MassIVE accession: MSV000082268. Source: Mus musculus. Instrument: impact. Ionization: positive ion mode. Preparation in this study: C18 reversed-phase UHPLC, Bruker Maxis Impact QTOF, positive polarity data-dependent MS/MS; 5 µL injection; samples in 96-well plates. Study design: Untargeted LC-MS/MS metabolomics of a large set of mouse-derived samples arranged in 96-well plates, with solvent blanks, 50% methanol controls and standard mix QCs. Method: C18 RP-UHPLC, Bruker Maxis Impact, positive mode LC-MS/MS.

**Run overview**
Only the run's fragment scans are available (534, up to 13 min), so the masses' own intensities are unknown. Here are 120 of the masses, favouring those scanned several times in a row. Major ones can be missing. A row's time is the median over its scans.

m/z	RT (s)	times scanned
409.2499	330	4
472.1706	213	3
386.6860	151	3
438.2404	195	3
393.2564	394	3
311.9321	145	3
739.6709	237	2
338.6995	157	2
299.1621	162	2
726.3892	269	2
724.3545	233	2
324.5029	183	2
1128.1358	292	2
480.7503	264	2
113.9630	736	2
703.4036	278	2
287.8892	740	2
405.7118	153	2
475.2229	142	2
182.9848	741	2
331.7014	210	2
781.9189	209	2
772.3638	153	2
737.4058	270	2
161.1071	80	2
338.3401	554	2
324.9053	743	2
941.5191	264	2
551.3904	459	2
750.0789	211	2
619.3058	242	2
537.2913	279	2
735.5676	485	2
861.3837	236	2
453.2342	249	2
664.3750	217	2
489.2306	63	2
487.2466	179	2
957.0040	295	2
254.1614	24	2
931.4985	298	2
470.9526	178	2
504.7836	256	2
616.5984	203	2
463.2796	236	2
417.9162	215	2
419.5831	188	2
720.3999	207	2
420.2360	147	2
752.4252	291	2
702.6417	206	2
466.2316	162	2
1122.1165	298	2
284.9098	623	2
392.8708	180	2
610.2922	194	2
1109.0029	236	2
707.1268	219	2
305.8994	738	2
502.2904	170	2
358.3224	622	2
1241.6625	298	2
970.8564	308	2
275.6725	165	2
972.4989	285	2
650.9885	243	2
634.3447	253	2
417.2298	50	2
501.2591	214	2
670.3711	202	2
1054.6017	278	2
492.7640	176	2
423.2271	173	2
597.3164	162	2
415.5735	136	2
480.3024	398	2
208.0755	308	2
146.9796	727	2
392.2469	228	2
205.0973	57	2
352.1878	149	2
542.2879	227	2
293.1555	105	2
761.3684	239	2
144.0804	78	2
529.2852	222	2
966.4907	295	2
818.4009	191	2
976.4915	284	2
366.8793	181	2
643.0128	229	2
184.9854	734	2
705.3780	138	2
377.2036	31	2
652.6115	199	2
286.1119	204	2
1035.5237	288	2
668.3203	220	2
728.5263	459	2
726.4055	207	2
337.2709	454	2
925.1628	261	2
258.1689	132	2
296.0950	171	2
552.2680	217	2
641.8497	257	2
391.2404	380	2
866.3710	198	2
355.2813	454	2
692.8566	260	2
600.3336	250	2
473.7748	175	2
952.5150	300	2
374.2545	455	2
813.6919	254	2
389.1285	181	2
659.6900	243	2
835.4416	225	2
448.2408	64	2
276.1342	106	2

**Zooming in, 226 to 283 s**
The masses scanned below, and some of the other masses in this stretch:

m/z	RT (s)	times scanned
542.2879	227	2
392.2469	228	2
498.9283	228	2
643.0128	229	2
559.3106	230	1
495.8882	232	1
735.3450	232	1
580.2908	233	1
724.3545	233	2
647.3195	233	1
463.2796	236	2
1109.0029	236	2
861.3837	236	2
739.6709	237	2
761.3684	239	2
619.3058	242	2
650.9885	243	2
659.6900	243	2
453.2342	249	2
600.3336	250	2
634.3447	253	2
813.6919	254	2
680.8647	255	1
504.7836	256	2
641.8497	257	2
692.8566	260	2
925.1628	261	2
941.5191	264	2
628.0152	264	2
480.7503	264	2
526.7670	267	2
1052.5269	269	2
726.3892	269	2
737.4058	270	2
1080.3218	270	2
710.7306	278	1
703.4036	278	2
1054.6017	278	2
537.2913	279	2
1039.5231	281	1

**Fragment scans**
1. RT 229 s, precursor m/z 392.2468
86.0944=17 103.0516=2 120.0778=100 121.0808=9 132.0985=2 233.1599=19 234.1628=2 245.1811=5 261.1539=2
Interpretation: Candidate ion formulas, none certain: C19H38NO5S+ 0.17. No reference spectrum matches.

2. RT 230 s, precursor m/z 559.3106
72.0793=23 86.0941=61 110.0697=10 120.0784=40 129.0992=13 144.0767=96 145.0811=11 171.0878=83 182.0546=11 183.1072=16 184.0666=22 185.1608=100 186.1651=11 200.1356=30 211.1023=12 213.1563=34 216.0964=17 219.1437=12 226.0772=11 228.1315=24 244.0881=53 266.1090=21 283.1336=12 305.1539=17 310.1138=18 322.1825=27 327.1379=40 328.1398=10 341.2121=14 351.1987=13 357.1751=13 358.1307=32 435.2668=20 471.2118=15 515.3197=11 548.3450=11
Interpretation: Mass differences fit CO2 to 515.3197. By mass alone: 72.0793 C4H10N+. No confident formula. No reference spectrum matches.

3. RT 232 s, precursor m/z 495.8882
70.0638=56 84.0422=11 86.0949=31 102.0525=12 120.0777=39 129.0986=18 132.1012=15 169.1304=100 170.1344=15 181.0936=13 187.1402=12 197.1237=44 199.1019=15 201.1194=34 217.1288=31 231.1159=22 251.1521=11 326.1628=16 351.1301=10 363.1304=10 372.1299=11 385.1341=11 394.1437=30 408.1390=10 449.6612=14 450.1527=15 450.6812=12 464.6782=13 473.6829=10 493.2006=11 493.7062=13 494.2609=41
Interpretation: By mass alone: 86.0949 C5H12N+, 70.0638 C4H8N+. Possible markers: 86.0949 (leucine or isoleucine immonium), 70.0638 (proline immonium). No confident formula. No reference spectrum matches.

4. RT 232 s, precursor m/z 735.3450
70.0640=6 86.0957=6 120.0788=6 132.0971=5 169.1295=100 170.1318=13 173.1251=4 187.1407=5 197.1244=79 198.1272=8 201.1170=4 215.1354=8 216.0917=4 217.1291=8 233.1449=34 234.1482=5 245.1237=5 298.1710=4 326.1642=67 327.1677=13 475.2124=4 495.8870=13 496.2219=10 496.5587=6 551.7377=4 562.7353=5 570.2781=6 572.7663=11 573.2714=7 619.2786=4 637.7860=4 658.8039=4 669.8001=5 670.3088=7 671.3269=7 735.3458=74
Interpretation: By mass alone: 86.0957 C5H12N+, 70.0640 C4H8N+. No confident formula. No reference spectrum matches.

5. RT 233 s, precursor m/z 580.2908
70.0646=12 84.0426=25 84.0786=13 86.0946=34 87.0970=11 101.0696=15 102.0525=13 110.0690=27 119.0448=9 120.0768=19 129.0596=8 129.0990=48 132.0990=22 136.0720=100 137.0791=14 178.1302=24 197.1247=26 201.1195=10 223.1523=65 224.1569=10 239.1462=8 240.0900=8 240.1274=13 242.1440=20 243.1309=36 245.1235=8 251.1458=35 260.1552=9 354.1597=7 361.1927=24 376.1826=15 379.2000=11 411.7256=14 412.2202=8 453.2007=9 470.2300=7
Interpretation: By mass alone: 101.0696 C4H9N2O+, 70.0646 C4H8N+. No confident formula. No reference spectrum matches.

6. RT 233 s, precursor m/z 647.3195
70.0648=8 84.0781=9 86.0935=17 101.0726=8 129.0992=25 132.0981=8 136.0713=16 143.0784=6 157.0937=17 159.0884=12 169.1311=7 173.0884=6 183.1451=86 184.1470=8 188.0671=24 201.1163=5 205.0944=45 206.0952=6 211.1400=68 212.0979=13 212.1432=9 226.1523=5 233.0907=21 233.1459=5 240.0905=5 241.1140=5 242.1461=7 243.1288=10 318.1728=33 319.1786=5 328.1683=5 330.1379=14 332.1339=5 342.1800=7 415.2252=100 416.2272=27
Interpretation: Likely formula C31H46N6O7S ([M+H]+, ion C31H47N6O7S+). A better scan would help confirm this. Estimated probability 0.84.

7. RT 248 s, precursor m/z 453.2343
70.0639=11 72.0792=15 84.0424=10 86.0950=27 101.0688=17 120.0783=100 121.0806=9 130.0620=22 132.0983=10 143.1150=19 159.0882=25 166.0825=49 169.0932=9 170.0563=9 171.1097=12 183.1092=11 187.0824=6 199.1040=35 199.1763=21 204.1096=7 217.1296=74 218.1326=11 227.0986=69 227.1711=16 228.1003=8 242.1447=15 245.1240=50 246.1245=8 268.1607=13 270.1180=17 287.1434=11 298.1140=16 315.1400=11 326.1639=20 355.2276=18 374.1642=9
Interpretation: By mass alone: 86.0950 C5H12N+, 72.0792 C4H10N+, 70.0639 C4H8N+. Possible markers: 86.0950 (leucine or isoleucine immonium). No confident formula. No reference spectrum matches.

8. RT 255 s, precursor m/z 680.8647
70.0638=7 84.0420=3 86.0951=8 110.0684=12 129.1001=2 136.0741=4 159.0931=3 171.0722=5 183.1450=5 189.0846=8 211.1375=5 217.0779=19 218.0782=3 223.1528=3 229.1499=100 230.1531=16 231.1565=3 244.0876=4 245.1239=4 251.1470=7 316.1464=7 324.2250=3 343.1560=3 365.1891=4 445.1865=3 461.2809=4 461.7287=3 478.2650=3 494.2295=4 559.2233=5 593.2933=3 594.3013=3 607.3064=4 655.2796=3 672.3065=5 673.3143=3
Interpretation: By mass alone: 86.0951 C5H12N+, 70.0638 C4H8N+. No confident formula. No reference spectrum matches.

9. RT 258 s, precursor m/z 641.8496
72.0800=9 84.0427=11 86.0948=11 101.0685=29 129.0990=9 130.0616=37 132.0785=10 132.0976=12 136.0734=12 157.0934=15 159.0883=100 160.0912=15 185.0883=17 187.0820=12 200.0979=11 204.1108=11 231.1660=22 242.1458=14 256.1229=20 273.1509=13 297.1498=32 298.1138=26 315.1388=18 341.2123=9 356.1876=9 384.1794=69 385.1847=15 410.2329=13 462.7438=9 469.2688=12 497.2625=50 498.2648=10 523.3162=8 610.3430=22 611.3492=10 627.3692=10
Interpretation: By mass alone: 86.0948 C5H12N+, 72.0800 C4H10N+. No confident formula. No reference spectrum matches.

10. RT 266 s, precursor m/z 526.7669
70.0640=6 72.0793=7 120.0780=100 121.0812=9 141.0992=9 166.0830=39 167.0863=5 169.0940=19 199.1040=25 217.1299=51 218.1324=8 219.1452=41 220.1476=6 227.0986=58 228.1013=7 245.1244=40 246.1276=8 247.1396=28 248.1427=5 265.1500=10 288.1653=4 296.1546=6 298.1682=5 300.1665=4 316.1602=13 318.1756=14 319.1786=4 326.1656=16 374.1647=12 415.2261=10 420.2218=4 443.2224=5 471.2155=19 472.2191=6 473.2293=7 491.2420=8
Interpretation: By mass alone: 72.0793 C4H10N+, 70.0640 C4H8N+. No confident formula. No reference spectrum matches.

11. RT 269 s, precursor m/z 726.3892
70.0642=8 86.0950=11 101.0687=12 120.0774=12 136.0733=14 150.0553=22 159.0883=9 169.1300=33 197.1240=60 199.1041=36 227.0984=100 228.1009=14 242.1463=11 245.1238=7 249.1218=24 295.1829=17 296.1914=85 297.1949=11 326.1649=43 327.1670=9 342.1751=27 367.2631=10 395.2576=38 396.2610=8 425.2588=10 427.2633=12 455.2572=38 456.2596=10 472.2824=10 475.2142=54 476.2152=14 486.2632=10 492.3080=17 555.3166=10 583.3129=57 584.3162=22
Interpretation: By mass alone: 86.0950 C5H12N+, 70.0642 C4H8N+. No confident formula. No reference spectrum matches.

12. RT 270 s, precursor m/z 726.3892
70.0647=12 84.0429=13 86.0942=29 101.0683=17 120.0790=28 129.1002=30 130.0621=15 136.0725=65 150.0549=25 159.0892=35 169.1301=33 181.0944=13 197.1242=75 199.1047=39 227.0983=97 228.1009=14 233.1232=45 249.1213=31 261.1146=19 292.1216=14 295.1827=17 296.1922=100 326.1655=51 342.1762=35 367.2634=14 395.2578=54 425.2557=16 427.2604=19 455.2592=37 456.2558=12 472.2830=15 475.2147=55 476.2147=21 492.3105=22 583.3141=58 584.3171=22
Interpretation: Level 4: C39H48FN9O4 | [M+H]+.

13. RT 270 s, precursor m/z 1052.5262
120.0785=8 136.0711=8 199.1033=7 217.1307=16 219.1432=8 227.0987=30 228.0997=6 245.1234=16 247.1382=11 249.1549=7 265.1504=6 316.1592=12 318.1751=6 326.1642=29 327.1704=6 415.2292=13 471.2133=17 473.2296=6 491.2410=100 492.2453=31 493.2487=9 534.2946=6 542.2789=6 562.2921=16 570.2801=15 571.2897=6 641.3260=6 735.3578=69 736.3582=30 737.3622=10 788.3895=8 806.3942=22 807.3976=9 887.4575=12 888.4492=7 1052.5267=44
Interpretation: Best ion formula, uncertain: C52H87KNO14S2+. Another ion of the same compound would help confirm this. Estimated probability 0.57.

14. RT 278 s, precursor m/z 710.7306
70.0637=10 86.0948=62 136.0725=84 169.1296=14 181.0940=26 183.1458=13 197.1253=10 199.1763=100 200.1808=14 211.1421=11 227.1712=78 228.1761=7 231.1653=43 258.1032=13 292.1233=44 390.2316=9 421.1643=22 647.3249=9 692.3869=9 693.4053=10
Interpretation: By mass alone: 86.0948 C5H12N+, 70.0637 C4H8N+. Possible markers: 86.0948 (leucine or isoleucine immonium). No confident formula. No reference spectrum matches.

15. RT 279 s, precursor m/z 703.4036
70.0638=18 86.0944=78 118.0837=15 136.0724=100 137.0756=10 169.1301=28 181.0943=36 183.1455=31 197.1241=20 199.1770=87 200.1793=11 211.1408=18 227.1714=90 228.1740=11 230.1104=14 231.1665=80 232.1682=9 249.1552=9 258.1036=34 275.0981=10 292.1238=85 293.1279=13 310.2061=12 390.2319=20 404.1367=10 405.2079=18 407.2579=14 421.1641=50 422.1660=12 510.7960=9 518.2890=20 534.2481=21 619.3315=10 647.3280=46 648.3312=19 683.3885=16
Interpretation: C42H49F2N8+ fits the precursor's mass; [M+H]+ of C42H48F2N8. Structure not assigned.

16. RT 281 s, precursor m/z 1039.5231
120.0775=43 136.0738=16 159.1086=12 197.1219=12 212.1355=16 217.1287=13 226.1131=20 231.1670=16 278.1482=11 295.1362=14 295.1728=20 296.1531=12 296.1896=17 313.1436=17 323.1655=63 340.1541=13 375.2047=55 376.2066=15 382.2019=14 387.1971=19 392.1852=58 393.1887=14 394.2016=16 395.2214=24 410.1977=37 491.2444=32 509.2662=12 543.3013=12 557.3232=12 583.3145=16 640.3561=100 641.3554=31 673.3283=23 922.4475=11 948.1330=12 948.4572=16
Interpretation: Mass differences fit C3H9NO2 to 948.4572. No confident formula. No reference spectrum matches.

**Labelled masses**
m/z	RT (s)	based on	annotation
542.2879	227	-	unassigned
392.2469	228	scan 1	unassigned
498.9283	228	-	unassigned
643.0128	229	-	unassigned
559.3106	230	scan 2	unassigned
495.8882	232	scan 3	unassigned
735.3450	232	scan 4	unassigned
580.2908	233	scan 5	unassigned
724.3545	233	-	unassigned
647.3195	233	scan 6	probably C31H46N6O7S [M+H]+
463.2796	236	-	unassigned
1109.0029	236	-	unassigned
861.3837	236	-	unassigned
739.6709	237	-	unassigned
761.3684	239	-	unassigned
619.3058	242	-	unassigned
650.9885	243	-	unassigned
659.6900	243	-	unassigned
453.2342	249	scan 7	unassigned
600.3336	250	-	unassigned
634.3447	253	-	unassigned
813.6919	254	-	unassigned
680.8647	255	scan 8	unassigned
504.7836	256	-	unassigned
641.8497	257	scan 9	unassigned
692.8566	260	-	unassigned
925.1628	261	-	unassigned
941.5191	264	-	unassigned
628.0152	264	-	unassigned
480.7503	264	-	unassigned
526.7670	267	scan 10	unassigned
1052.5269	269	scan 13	tentatively C52H87KNO14S2+
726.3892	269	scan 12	probably C39H48FN9O4 [M+H]+
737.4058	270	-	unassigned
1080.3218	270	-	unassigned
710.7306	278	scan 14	unassigned
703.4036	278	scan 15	probably C42H48F2N8 [M+H]+
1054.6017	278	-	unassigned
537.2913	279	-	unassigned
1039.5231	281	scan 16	unassigned